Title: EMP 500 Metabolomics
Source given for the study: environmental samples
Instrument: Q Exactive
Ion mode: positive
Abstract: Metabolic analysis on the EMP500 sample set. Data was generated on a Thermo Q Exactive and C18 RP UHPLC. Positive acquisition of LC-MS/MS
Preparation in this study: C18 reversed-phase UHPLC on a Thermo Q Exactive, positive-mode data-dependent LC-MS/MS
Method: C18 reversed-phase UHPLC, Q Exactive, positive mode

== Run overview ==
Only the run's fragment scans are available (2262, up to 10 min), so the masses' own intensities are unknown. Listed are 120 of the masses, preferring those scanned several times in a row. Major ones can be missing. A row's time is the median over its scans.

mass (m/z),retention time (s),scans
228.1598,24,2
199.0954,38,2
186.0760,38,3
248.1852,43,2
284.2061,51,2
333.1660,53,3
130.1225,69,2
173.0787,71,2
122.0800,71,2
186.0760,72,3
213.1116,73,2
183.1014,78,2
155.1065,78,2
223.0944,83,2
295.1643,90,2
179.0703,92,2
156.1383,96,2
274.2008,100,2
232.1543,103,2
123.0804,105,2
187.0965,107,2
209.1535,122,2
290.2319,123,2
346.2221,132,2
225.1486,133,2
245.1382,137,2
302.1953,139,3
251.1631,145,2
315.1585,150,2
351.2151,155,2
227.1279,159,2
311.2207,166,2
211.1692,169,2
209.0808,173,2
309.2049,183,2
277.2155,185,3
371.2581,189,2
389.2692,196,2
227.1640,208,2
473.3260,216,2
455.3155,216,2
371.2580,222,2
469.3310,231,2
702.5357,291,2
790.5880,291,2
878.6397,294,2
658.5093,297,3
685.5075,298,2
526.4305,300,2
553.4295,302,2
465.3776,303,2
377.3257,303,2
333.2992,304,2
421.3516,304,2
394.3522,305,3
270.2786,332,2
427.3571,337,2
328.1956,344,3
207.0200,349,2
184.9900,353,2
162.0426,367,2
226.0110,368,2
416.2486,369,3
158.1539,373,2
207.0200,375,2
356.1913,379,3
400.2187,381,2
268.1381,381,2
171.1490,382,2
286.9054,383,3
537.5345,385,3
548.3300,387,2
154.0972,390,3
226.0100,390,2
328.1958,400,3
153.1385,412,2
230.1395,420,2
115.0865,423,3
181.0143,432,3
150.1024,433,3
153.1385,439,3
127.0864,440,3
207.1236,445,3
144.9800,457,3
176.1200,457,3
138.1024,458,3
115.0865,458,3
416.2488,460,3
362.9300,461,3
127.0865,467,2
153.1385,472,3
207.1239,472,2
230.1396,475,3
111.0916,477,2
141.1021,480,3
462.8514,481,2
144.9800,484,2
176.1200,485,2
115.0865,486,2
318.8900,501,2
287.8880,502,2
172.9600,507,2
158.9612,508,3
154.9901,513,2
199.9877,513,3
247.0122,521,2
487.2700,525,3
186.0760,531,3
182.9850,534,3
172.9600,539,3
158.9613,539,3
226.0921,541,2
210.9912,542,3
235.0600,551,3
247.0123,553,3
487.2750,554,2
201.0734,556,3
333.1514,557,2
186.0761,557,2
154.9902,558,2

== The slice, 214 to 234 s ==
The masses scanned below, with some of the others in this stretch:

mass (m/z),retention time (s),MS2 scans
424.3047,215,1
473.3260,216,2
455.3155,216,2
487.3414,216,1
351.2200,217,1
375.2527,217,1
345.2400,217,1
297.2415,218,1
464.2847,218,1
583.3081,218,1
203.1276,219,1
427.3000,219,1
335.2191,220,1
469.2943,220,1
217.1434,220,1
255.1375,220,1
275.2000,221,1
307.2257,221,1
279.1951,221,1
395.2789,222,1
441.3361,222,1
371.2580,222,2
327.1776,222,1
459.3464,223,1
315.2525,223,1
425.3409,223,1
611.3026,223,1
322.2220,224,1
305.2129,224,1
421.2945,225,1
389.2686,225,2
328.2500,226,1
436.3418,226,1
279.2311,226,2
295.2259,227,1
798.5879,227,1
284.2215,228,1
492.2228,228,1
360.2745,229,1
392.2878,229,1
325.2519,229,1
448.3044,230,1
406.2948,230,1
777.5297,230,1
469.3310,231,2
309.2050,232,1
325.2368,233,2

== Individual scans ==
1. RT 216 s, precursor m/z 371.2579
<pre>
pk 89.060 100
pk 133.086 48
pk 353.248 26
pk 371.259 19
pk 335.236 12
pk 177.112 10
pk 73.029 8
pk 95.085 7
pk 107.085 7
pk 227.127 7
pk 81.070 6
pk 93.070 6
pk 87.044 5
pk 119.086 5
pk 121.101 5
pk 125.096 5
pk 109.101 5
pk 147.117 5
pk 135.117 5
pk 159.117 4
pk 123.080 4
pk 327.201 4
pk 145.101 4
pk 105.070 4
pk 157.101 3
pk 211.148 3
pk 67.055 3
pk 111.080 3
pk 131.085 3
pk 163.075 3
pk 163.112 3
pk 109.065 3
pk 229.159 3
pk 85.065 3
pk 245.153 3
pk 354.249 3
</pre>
Ion formula C24H35O3+; adduct and structure open. Class: Steroids and steroid derivatives. Possibly formed in the source.
Peak assignments: 73.029 C3H5O2+; 81.070 C6H9+; 87.044 C4H7O2+; 93.070 C7H9+; 95.085 C7H11+; 107.085 C8H11+; 109.101 C8H13+; 119.086 C9H11+; 121.101 C9H13+; 123.080 C8H11O+; 125.096 C8H13O+; 135.117 C10H15+; 147.117 C11H15+; 159.117 C12H15+; 335.236 C24H31O+ (loss of 2 H2O); 353.248 C24H33O2+ (loss of H2O); 371.259 precursor

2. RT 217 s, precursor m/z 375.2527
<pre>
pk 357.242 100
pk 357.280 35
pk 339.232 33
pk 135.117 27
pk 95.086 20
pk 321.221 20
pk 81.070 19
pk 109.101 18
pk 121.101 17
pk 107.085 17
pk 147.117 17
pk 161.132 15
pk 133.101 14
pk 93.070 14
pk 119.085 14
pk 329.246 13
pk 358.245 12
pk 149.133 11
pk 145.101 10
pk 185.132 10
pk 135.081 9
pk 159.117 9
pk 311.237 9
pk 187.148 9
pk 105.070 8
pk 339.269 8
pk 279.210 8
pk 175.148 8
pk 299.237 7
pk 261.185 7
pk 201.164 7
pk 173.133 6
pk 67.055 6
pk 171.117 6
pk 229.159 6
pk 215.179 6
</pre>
[M+H]+ of C23H34O4; a weak lead is Digitoxigenin, CC12CCC(O)CC1CCC1C2CCC2(C)C(C3=CC(=O)OC3)CCC12O or something close to it.
Ranked candidates for C23H34O4 [M+H]+: Digitoxigenin, CC12CCC(O)CC1CCC1C2CCC2(C)C(C3=CC(=O)OC3)CCC12O: 0.17; CC12CCC(O)CC1CCC1C2CCC2(C)C1CCC2(O)C1=CC(=O)OC1: 0.04; other: 0.79
Peak assignments: 67.055 C5H7+; 81.070 C6H9+; 93.070 C7H9+; 95.086 C7H11+; 105.070 C8H9+; 107.085 C8H11+; 109.101 C8H13+; 119.085 C9H11+; 121.101 C9H13+; 133.101 C10H13+; 135.081 C9H11O+; 135.117 C10H15+; 145.101 C11H13+; 147.117 C11H15+; 149.133 C11H17+; 159.117 C12H15+; 161.132 C12H17+; 171.117 C13H15+; 173.133 C13H17+; 175.148 C13H19+; 185.132 C14H17+; 187.148 C14H19+; 201.164 C15H21+; 215.179 C16H23+; 229.159 C16H21O+; 261.185 C17H25O2+; 279.210 C21H27+; 299.237 C21H31O+ (loss of C2H4O3); 311.237 C22H31O+ (loss of CH2O2 + H2O); 321.221 C23H29O+ (loss of 3 H2O); 329.246 C22H33O2+ (loss of CH2O2); 339.232 C23H31O2+ (loss of 2 H2O); 357.242 C23H33O3+ (loss of H2O)

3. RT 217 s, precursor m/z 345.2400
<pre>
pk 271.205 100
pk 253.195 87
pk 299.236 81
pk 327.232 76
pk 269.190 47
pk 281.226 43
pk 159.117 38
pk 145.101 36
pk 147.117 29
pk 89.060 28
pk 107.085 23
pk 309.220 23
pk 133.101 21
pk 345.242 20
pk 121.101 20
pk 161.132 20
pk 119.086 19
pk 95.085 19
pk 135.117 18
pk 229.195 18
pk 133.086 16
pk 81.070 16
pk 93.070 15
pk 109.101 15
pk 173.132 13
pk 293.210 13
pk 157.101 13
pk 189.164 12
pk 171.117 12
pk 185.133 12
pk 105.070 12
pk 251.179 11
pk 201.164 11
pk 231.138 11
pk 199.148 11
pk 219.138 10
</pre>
Ion formula C22H33O3+; adduct and structure open.
Ranked candidates: Dinorhyocholic acid, CC(C(=O)O)C1CCC2C3C(O)C(O)C4CC(O)CCC4(C)C3CCC12C as [M+H-2H2O]+: 0.17; CC1C(=O)OC2CC3C4CCC5CC6OC6CC5(C)C4CCC3(C)C21 as [M+H]+: 0.09; CC1C(=O)OC2CC3C4CCC5CC(O)C(O)CC5(C)C4CCC3(C)C21 as [M+H-H2O]+: 0.07; CC(C(=O)O)C1CCC2C3CC(=O)C45CC4CCC5(C)C3CCC12C as [M+H]+: 0.04; CC1C(=O)OC2CC3C4CCC5CC(=O)CCC5(C)C4CCC3(C)C21 as [M+H]+: 0.04; other: 0.59
Peak assignments: 81.070 C6H9+; 93.070 C7H9+; 95.085 C7H11+; 105.070 C8H9+; 107.085 C8H11+; 109.101 C8H13+; 119.086 C9H11+; 121.101 C9H13+; 133.101 C10H13+; 135.117 C10H15+; 145.101 C11H13+; 147.117 C11H15+; 157.101 C12H13+; 159.117 C12H15+; 161.132 C12H17+; 171.117 C13H15+; 173.132 C13H17+; 185.133 C14H17+; 189.164 C14H21+; 199.148 C15H19+; 201.164 C15H21+; 219.138 C14H19O2+; 229.195 C17H25+; 231.138 C15H19O2+; 251.179 C19H23+; 253.195 C19H25+ (loss of C3H8O3); 269.190 C19H25O+ (loss of C3H8O2); 271.205 C19H27O+ (loss of C3H6O2); 281.226 C21H29+ (loss of CH2O2 + H2O); 293.210 C18H29O3+ (loss of C4H4); 299.236 C21H31O+ (loss of CH2O2); 309.220 C22H29O+ (loss of 2 H2O); 327.232 C22H31O2+ (loss of H2O); 345.242 precursor

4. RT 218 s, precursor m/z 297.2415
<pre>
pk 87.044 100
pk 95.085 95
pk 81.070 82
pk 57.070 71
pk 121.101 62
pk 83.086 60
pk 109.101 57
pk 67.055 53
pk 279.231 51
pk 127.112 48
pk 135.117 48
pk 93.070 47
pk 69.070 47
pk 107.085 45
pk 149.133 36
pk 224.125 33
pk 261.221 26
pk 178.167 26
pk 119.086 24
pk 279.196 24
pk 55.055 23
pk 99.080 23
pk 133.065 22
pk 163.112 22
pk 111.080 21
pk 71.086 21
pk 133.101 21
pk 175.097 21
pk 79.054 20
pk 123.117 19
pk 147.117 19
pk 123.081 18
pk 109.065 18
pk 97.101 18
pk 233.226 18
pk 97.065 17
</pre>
Ion formula C18H33O3+; adduct and structure open.
Peak assignments: 55.055 C4H7+; 57.070 C4H9+; 67.055 C5H7+; 69.070 C5H9+; 71.086 C5H11+; 79.054 C6H7+; 81.070 C6H9+; 83.086 C6H11+; 87.044 C4H7O2+; 93.070 C7H9+; 95.085 C7H11+; 97.065 C6H9O+; 97.101 C7H13+; 99.080 C6H11O+; 107.085 C8H11+; 109.065 C7H9O+; 109.101 C8H13+; 111.080 C7H11O+; 119.086 C9H11+; 121.101 C9H13+; 123.081 C8H11O+; 123.117 C9H15+; 127.112 C8H15O+; 133.065 C9H9O+; 133.101 C10H13+; 135.117 C10H15+; 147.117 C11H15+; 149.133 C11H17+; 163.112 C11H15O+; 233.226 C17H29+ (loss of CH2O2 + H2O); 261.221 C18H29O+ (loss of 2 H2O); 279.231 C18H31O2+ (loss of H2O)

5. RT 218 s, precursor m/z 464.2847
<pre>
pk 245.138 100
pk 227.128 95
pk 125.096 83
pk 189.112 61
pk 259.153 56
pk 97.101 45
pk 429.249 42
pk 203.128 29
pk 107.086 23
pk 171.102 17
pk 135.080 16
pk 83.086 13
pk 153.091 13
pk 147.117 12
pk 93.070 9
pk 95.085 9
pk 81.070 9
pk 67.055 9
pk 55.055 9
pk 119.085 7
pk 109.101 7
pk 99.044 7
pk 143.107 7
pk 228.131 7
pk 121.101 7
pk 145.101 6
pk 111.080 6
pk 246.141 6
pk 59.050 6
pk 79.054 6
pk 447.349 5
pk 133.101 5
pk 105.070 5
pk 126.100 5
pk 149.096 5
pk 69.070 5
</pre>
Likely formula C22H38O9 ([M+NH4]+, ion C22H42NO9+).
Ranked candidates for C22H38O9 [M+NH4]+: COC(=O)CCCCCCCC(=O)OCC(O)COC(=O)CCCCCCCC(=O)O (in silico): 0.05; COC(=O)CCCCCCCC(=O)OC(CO)COC(=O)CCCCCCCC(=O)O (in silico): 0.04; COC(=O)CCCCCCCC(=O)OCC(CO)OC(=O)CCCCCCCC(=O)O (in silico): 0.04; other: 0.87
Peak assignments: 55.055 C4H7+; 59.050 C3H7O+; 67.055 C5H7+; 69.070 C5H9+; 79.054 C6H7+; 81.070 C6H9+; 83.086 C6H11+; 93.070 C7H9+; 95.085 C7H11+; 97.101 C7H13+; 99.044 C5H7O2+; 105.070 C8H9+; 107.086 C8H11+; 109.101 C8H13+; 111.080 C7H11O+; 119.085 C9H11+; 121.101 C9H13+; 125.096 C8H13O+; 133.101 C10H13+; 135.080 C9H11O+; 143.107 C8H15O2+; 145.101 C11H13+; 147.117 C11H15+; 149.096 C10H13O+; 153.091 C9H13O2+; 171.102 C9H15O3+; 189.112 C9H17O4+; 203.128 C10H19O4+; 227.128 C12H19O4+; 245.138 C12H21O5+; 259.153 C13H23O5+; 429.249 C22H37O8+ (loss of H2O + NH3)

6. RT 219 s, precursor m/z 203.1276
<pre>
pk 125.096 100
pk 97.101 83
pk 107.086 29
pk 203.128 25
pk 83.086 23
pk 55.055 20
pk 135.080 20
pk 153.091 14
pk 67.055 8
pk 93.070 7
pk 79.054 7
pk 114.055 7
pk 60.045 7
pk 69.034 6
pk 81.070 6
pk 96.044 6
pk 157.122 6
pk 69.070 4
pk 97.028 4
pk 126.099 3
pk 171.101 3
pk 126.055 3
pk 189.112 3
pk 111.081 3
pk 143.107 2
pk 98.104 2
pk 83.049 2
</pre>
Ion formula C10H19O4+; adduct and structure open. Possibly formed in the source.
Peak assignments: 55.055 C4H7+; 67.055 C5H7+; 69.034 C4H5O+; 69.070 C5H9+; 79.054 C6H7+; 81.070 C6H9+; 83.086 C6H11+; 93.070 C7H9+; 97.028 C5H5O2+; 97.101 C7H13+; 107.086 C8H11+; 125.096 C8H13O+ (loss of C2H6O3); 135.080 C9H11O+; 153.091 C9H13O2+; 157.122 C9H17O2+ (loss of CH2O2); 203.128 precursor

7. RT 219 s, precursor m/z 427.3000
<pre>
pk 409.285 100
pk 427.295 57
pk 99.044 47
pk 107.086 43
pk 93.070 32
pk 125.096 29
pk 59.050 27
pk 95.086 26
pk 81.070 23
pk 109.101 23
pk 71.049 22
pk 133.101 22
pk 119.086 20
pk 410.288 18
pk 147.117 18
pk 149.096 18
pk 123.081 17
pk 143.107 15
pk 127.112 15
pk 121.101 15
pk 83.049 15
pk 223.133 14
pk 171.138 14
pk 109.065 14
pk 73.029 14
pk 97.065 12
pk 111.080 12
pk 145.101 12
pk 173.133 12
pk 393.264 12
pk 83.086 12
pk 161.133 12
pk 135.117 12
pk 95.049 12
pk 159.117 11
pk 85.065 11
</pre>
By mass alone: 173.133 C13H17+, 171.138 C10H19O2+, 161.133 C12H17+, 159.117 C12H15+, 149.096 C10H13O+, 147.117 C11H15+, 145.101 C11H13+, 143.107 C8H15O2+, 135.117 C10H15+, 133.101 C10H13+, 127.112 C8H15O+, 125.096 C8H13O+, 123.081 C8H11O+, 121.101 C9H13+, 119.086 C9H11+, 111.080 C7H11O+, 109.101 C8H13+, 109.065 C7H9O+, 107.086 C8H11+, 99.044 C5H7O2+, 97.065 C6H9O+, 95.086 C7H11+, 95.049 C6H7O+, 93.070 C7H9+, 85.065 C5H9O+, 83.086 C6H11+, 83.049 C5H7O+, 81.070 C6H9+, 73.029 C3H5O2+, 71.049 C4H7O+, 59.050 C3H7O+.

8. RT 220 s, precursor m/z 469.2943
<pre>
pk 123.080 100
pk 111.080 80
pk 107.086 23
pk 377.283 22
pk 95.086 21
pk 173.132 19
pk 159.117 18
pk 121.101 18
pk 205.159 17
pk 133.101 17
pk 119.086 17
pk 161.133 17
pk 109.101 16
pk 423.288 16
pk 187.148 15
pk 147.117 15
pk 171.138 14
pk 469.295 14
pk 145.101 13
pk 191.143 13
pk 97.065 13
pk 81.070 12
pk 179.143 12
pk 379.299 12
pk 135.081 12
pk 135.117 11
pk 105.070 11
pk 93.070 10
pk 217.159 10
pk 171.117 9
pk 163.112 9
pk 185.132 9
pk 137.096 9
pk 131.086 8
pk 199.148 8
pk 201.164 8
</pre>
Ion formula C29H41O5+; adduct and structure open.
Peak assignments: 81.070 C6H9+; 93.070 C7H9+; 95.086 C7H11+; 97.065 C6H9O+; 105.070 C8H9+; 107.086 C8H11+; 109.101 C8H13+; 111.080 C7H11O+; 119.086 C9H11+; 121.101 C9H13+; 123.080 C8H11O+; 131.086 C10H11+; 133.101 C10H13+; 135.081 C9H11O+; 135.117 C10H15+; 137.096 C9H13O+; 145.101 C11H13+; 147.117 C11H15+; 159.117 C12H15+; 161.133 C12H17+; 163.112 C11H15O+; 171.117 C13H15+; 171.138 C10H19O2+; 173.132 C13H17+; 179.143 C12H19O+; 185.132 C14H17+; 187.148 C14H19+; 191.143 C13H19O+; 199.148 C15H19+; 201.164 C15H21+; 205.159 C14H21O+; 217.159 C15H21O+; 377.283 C27H37O+ (loss of C2H4O4); 379.299 C27H39O+ (loss of C2H2O4); 423.288 C28H39O3+ (loss of CH2O2); 469.295 precursor

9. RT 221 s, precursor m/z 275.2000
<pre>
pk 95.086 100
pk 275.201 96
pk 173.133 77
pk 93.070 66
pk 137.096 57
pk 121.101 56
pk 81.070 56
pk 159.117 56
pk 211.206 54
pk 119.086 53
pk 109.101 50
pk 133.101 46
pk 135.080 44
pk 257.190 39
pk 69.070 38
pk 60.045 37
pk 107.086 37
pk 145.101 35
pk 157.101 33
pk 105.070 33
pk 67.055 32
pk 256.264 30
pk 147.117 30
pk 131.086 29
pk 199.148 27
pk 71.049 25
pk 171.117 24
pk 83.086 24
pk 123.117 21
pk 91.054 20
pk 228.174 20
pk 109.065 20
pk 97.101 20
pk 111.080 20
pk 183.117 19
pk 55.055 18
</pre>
Ion formula C18H27O2+; adduct and structure open.
Peak assignments: 55.055 C4H7+; 67.055 C5H7+; 69.070 C5H9+; 71.049 C4H7O+; 81.070 C6H9+; 83.086 C6H11+; 91.054 C7H7+; 93.070 C7H9+; 95.086 C7H11+; 97.101 C7H13+; 105.070 C8H9+; 107.086 C8H11+; 109.065 C7H9O+; 109.101 C8H13+; 111.080 C7H11O+; 119.086 C9H11+; 121.101 C9H13+; 123.117 C9H15+; 131.086 C10H11+; 133.101 C10H13+; 135.080 C9H11O+; 137.096 C9H13O+; 145.101 C11H13+; 147.117 C11H15+; 157.101 C12H13+; 159.117 C12H15+; 171.117 C13H15+; 173.133 C13H17+; 199.148 C15H19+ (loss of C3H8O2); 257.190 C18H25O+ (loss of H2O); 275.201 precursor

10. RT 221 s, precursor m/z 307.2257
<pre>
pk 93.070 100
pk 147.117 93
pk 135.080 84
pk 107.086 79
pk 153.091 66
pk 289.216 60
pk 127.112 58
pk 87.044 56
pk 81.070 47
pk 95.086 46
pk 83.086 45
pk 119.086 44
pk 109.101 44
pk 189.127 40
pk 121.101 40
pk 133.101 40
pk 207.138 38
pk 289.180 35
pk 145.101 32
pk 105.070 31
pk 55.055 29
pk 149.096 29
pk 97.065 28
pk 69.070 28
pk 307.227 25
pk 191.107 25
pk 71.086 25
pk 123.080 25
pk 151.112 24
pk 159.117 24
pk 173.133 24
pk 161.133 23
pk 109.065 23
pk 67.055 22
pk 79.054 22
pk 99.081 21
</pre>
Likely formula C19H30O3 ([M+H]+, ion C19H31O3+).
Peak assignments: 55.055 C4H7+; 67.055 C5H7+; 69.070 C5H9+; 71.086 C5H11+; 79.054 C6H7+; 81.070 C6H9+; 83.086 C6H11+; 87.044 C4H7O2+; 93.070 C7H9+; 95.086 C7H11+; 97.065 C6H9O+; 99.081 C6H11O+; 105.070 C8H9+; 107.086 C8H11+; 109.065 C7H9O+; 109.101 C8H13+; 119.086 C9H11+; 121.101 C9H13+; 123.080 C8H11O+; 127.112 C8H15O+; 133.101 C10H13+; 135.080 C9H11O+; 145.101 C11H13+; 147.117 C11H15+; 149.096 C10H13O+; 151.112 C10H15O+; 153.091 C9H13O2+; 159.117 C12H15+; 161.133 C12H17+; 173.133 C13H17+; 189.127 C13H17O+; 191.107 C12H15O2+; 207.138 C13H19O2+; 289.216 C19H29O2+ (loss of H2O); 307.227 precursor

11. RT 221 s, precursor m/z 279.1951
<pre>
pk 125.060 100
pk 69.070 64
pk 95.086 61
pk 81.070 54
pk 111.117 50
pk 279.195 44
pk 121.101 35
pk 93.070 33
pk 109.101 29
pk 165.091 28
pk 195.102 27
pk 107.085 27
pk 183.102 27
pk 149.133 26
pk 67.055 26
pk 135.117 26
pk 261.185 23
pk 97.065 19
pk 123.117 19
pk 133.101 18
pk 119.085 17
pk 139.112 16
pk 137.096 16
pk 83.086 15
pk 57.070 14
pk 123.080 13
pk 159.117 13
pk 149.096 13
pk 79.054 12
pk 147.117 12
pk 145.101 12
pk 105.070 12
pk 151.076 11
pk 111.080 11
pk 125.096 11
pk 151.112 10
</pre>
Ion formula C17H27O3+; adduct and structure open.
Peak assignments: 57.070 C4H9+; 67.055 C5H7+; 69.070 C5H9+; 79.054 C6H7+; 81.070 C6H9+; 83.086 C6H11+; 93.070 C7H9+; 95.086 C7H11+; 97.065 C6H9O+; 105.070 C8H9+; 107.085 C8H11+; 109.101 C8H13+; 111.080 C7H11O+; 111.117 C8H15+; 119.085 C9H11+; 121.101 C9H13+; 123.080 C8H11O+; 123.117 C9H15+; 125.060 C7H9O2+; 125.096 C8H13O+; 133.101 C10H13+; 135.117 C10H15+; 137.096 C9H13O+; 139.112 C9H15O+; 145.101 C11H13+; 147.117 C11H15+; 149.096 C10H13O+; 149.133 C11H17+; 151.076 C9H11O2+; 151.112 C10H15O+; 159.117 C12H15+; 165.091 C10H13O2+; 183.102 C10H15O3+ (loss of C7H12); 195.102 C11H15O3+ (loss of C6H12); 261.185 C17H25O2+ (loss of H2O); 279.195 precursor

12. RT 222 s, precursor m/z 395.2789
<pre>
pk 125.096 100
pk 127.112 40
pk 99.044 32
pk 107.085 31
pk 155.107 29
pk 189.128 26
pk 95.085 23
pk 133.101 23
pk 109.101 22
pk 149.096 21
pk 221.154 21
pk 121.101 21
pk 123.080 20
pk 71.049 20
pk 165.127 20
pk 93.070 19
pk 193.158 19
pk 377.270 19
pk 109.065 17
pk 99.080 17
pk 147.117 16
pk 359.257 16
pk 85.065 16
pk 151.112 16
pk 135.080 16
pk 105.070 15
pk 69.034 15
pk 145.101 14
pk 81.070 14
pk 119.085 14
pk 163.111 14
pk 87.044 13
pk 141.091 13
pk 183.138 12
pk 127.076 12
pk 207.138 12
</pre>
Ion formula C23H39O5+; adduct and structure open.
Peak assignments: 69.034 C4H5O+; 71.049 C4H7O+; 81.070 C6H9+; 85.065 C5H9O+; 87.044 C4H7O2+; 93.070 C7H9+; 95.085 C7H11+; 99.044 C5H7O2+; 99.080 C6H11O+; 105.070 C8H9+; 107.085 C8H11+; 109.065 C7H9O+; 109.101 C8H13+; 119.085 C9H11+; 121.101 C9H13+; 123.080 C8H11O+; 125.096 C8H13O+; 127.076 C7H11O2+; 127.112 C8H15O+; 133.101 C10H13+; 135.080 C9H11O+; 141.091 C8H13O2+; 145.101 C11H13+; 147.117 C11H15+; 149.096 C10H13O+; 151.112 C10H15O+; 155.107 C9H15O2+; 163.111 C11H15O+; 165.127 C11H17O+; 183.138 C11H19O2+; 189.128 C13H17O+; 193.158 C13H21O+; 207.138 C13H19O2+; 221.154 C14H21O2+; 359.257 C23H35O3+ (loss of 2 H2O); 377.270 C23H37O4+ (loss of H2O)

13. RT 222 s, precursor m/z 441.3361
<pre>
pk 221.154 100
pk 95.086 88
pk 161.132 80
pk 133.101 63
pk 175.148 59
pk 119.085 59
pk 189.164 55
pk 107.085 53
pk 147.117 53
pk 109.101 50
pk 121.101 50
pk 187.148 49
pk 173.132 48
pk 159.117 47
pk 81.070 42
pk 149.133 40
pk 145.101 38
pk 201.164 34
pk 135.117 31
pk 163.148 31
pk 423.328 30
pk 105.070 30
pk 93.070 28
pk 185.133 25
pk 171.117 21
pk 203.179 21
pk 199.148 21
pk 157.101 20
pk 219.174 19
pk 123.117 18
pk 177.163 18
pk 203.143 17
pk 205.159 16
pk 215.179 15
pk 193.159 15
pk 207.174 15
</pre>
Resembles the [M+H]+ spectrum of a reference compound (CC(=CCCC(C)C1CCC2(C)C3=CCC4C(C)(C)C(=O)CCC4(C)C3CCC12C)C(=O)O, m/z 455.3520); the precursor differs by -CH2. So [M+H]+ of C29H44O3. Likely change: one CH2 fewer (demethylated form or lower homolog). The link is tentative.
Peak assignments: 81.070 C6H9+; 93.070 C7H9+; 95.086 C7H11+; 105.070 C8H9+; 107.085 C8H11+; 109.101 C8H13+; 119.085 C9H11+; 121.101 C9H13+; 123.117 C9H15+; 133.101 C10H13+; 135.117 C10H15+; 145.101 C11H13+; 147.117 C11H15+; 149.133 C11H17+; 157.101 C12H13+; 159.117 C12H15+; 161.132 C12H17+; 163.148 C12H19+; 171.117 C13H15+; 173.132 C13H17+; 175.148 C13H19+; 185.133 C14H17+; 187.148 C14H19+; 189.164 C14H21+; 193.159 C13H21O+; 199.148 C15H19+; 201.164 C15H21+; 203.179 C15H23+; 205.159 C14H21O+; 207.174 C14H23O+; 215.179 C16H23+; 221.154 C14H21O2+; 423.328 C29H43O2+ (loss of H2O)

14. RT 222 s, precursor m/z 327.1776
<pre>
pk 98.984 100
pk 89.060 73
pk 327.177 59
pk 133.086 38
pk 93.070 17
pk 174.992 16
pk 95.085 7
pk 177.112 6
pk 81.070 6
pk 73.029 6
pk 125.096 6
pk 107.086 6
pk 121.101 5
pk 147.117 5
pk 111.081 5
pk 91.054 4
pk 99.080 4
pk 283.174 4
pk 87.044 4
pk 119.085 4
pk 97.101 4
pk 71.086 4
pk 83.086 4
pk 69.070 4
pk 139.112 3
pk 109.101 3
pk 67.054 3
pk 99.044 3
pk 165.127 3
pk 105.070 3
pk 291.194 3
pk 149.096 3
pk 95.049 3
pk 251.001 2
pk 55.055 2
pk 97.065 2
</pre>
Likely formula C15H28O6 ([M+Na]+, ion C15H28NaO6+). This ion alone may not settle the call.
Peak assignments: 73.029 C3H5O2+; 81.070 C6H9+; 87.044 C4H7O2+; 89.060 C4H9O2+; 91.054 C7H7+; 93.070 C7H9+; 95.085 C7H11+; 99.080 C6H11O+; 107.086 C8H11+; 111.081 C7H11O+; 121.101 C9H13+; 125.096 C8H13O+; 133.086 C6H13O3+; 147.117 C11H15+; 177.112 C8H17O4+; 327.177 precursor

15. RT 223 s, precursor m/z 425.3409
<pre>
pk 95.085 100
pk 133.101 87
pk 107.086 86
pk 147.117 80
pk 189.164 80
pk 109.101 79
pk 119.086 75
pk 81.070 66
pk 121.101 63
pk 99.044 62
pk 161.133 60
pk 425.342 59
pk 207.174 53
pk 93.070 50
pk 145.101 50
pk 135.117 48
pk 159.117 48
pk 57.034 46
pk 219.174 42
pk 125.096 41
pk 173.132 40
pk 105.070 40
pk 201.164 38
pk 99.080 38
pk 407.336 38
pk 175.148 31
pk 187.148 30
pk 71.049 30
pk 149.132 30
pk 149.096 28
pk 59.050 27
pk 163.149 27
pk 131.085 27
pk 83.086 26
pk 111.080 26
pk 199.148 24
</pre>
Ion formula C29H45O2+; adduct and structure open.
Peak assignments: 57.034 C3H5O+; 59.050 C3H7O+; 71.049 C4H7O+; 81.070 C6H9+; 83.086 C6H11+; 93.070 C7H9+; 95.085 C7H11+; 99.044 C5H7O2+; 99.080 C6H11O+; 105.070 C8H9+; 107.086 C8H11+; 109.101 C8H13+; 111.080 C7H11O+; 119.086 C9H11+; 121.101 C9H13+; 125.096 C8H13O+; 131.085 C10H11+; 133.101 C10H13+; 135.117 C10H15+; 145.101 C11H13+; 147.117 C11H15+; 149.096 C10H13O+; 149.132 C11H17+; 159.117 C12H15+; 161.133 C12H17+; 163.149 C12H19+; 173.132 C13H17+; 175.148 C13H19+; 187.148 C14H19+; 189.164 C14H21+; 199.148 C15H19+; 201.164 C15H21+; 207.174 C14H23O+; 219.174 C15H23O+; 425.342 precursor

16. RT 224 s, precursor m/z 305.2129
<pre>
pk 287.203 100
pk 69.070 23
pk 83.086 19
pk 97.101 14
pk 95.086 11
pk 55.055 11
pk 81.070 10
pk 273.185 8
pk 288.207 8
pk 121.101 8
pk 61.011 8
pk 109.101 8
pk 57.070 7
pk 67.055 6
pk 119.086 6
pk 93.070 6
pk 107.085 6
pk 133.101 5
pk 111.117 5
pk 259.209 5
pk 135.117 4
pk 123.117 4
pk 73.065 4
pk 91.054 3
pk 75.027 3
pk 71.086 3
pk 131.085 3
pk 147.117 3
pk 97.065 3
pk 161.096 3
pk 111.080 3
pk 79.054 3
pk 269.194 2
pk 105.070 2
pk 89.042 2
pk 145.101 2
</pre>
Likely formula C16H32O3S ([M+H]+, ion C16H33O3S+).
Peak assignments: 55.055 C4H7+; 57.070 C4H9+; 61.011 C2H5S+; 67.055 C5H7+; 69.070 C5H9+; 81.070 C6H9+; 83.086 C6H11+; 93.070 C7H9+; 95.086 C7H11+; 97.101 C7H13+; 107.085 C8H11+; 109.101 C8H13+; 111.117 C8H15+; 119.086 C9H11+; 121.101 C9H13+; 123.117 C9H15+; 133.101 C10H13+; 135.117 C10H15+; 259.209 C15H31OS+ (loss of CH2O2); 287.203 C16H31O2S+ (loss of H2O)

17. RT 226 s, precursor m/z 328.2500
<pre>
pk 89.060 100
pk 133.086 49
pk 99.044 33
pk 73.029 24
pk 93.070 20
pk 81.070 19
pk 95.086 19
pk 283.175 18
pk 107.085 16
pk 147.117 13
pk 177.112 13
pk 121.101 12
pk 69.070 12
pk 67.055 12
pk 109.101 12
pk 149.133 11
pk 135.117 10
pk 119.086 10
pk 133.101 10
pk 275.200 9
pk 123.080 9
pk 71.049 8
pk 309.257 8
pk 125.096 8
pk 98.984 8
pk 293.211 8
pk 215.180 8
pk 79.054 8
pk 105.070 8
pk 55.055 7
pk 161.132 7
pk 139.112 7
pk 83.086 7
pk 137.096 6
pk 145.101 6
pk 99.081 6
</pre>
Likely formula C18H30O4 ([M+NH4]+, ion C18H34NO4+).
Peak assignments: 55.055 C4H7+; 67.055 C5H7+; 69.070 C5H9+; 71.049 C4H7O+; 73.029 C3H5O2+; 79.054 C6H7+; 81.070 C6H9+; 83.086 C6H11+; 93.070 C7H9+; 95.086 C7H11+; 99.044 C5H7O2+; 99.081 C6H11O+; 105.070 C8H9+; 107.085 C8H11+; 109.101 C8H13+; 119.086 C9H11+; 121.101 C9H13+; 123.080 C8H11O+; 125.096 C8H13O+; 133.101 C10H13+; 135.117 C10H15+; 137.096 C9H13O+; 139.112 C9H15O+; 145.101 C11H13+; 147.117 C11H15+; 149.133 C11H17+; 161.132 C12H17+; 215.180 C16H23+; 275.200 C18H27O2+ (loss of 2 H2O + NH3); 293.211 C18H29O3+ (loss of H2O + NH3)

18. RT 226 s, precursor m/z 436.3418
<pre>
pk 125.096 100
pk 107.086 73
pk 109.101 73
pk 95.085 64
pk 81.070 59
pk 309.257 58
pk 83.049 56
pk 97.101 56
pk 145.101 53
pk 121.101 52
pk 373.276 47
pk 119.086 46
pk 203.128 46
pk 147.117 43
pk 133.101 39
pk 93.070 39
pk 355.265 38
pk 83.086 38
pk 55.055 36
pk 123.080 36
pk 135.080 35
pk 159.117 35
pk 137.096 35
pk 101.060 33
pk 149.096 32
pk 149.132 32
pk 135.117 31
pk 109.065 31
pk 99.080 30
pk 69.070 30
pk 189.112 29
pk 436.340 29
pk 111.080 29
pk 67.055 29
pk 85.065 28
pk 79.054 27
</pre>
Ion formula C26H46NO4+; adduct and structure open.
Peak assignments: 55.055 C4H7+; 67.055 C5H7+; 69.070 C5H9+; 79.054 C6H7+; 81.070 C6H9+; 83.049 C5H7O+; 83.086 C6H11+; 85.065 C5H9O+; 93.070 C7H9+; 95.085 C7H11+; 97.101 C7H13+; 99.080 C6H11O+; 101.060 C5H9O2+; 107.086 C8H11+; 109.065 C7H9O+; 109.101 C8H13+; 111.080 C7H11O+; 119.086 C9H11+; 121.101 C9H13+; 123.080 C8H11O+; 125.096 C8H13O+; 133.101 C10H13+; 135.080 C9H11O+; 135.117 C10H15+; 137.096 C9H13O+; 145.101 C11H13+; 147.117 C11H15+; 149.096 C10H13O+; 149.132 C11H17+; 159.117 C12H15+; 189.112 C9H17O4+; 203.128 C10H19O4+; 309.257 C23H33+; 355.265 C24H35O2+; 436.340 precursor

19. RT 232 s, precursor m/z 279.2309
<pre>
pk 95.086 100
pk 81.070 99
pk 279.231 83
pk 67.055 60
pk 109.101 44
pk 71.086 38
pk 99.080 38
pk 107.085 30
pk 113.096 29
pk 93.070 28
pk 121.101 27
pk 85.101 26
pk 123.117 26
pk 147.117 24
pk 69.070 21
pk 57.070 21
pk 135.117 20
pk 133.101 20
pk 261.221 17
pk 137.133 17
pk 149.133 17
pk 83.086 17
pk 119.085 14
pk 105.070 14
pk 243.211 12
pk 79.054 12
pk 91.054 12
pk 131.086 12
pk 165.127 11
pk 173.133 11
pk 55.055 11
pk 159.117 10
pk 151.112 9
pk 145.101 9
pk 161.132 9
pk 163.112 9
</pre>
Ion formula C18H31O2+; adduct and structure open.
Peak assignments: 55.055 C4H7+; 57.070 C4H9+; 67.055 C5H7+; 69.070 C5H9+; 71.086 C5H11+; 79.054 C6H7+; 81.070 C6H9+; 83.086 C6H11+; 85.101 C6H13+; 91.054 C7H7+; 93.070 C7H9+; 95.086 C7H11+; 99.080 C6H11O+; 105.070 C8H9+; 107.085 C8H11+; 109.101 C8H13+; 113.096 C7H13O+; 119.085 C9H11+; 121.101 C9H13+; 123.117 C9H15+; 131.086 C10H11+; 133.101 C10H13+; 135.117 C10H15+; 137.133 C10H17+; 145.101 C11H13+; 147.117 C11H15+; 149.133 C11H17+; 151.112 C10H15O+; 161.132 C12H17+; 163.112 C11H15O+; 165.127 C11H17O+; 243.211 C18H27+ (loss of 2 H2O); 261.221 C18H29O+ (loss of H2O); 279.231 precursor

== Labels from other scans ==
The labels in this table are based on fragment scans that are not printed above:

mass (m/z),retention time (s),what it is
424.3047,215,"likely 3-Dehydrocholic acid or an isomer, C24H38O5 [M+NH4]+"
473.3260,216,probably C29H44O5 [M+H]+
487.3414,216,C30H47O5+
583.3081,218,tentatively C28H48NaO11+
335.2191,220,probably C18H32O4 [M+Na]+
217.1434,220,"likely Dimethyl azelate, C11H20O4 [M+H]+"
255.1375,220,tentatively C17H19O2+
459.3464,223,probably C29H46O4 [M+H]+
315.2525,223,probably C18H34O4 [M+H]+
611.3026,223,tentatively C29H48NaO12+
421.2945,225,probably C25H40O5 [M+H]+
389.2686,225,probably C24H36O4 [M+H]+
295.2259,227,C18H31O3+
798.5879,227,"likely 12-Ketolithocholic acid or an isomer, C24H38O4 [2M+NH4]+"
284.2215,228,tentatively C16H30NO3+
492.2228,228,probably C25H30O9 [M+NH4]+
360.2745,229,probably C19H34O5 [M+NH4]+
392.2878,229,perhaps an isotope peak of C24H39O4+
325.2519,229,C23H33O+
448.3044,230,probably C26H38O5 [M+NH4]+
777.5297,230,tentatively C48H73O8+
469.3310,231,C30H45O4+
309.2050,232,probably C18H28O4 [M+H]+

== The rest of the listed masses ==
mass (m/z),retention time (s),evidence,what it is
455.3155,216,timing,probably [M+H-H2O]+ of the molecule that gives 473.3260 (C29H44O5)
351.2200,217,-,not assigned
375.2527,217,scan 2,"tentatively Digitoxigenin or an isomer, C23H34O4 [M+H]+"
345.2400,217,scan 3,C22H33O3+
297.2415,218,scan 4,C18H33O3+
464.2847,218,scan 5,probably C22H38O9 [M+NH4]+
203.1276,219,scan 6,C10H19O4+
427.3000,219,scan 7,not assigned
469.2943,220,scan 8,C29H41O5+
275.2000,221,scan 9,C18H27O2+
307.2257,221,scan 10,probably C19H30O3 [M+H]+
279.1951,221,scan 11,C17H27O3+
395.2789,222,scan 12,C23H39O5+
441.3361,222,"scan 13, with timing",probably [M+H-H2O]+ of the molecule that gives 459.3464 (C29H46O4)
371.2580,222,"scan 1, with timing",probably [M+H-H2O]+ of the molecule that gives 389.2686 (C24H36O4)
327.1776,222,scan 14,probably C15H28O6 [M+Na]+
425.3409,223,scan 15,C29H45O2+
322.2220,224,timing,probably [M+NH4]+ of the molecule that gives 327.1776 (C15H28O6)
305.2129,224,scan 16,probably C16H32O3S [M+H]+
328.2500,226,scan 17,probably C18H30O4 [M+NH4]+
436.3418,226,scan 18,C26H46NO4+
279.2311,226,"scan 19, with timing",probably [M+H-2H2O]+ of the molecule that gives 315.2525 (C18H34O4)
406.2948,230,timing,probably [M+NH4]+ of the molecule that gives 389.2686 (C24H36O4)
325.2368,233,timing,probably [M+H-H2O]+ of the molecule that gives 360.2745 (C19H34O5)

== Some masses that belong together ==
- At 216 s, 2 masses probably come from one molecule, C29H44O5: 473.3260 [M+H]+ and 455.3155 [M+H-H2O]+.
- At 222 s, 2 masses probably come from one molecule, C15H28O6: 327.1776 [M+Na]+ and 322.2220 [M+NH4]+.
- At 223 s, 2 masses probably come from one molecule, C29H46O4: 459.3464 [M+H]+ and 441.3361 [M+H-H2O]+.
- At 223 s, 2 masses probably come from one molecule, C18H34O4: 315.2525 [M+H]+ and 279.2311 [M+H-2H2O]+.
- At 225 s, 3 masses probably come from one molecule, C24H36O4: 389.2686 [M+H]+, 406.2948 [M+NH4]+ and 371.2580 [M+H-H2O]+.
- At 229 s, 2 masses probably come from one molecule, C19H34O5: 360.2745 [M+NH4]+ and 325.2368 [M+H-H2O]+.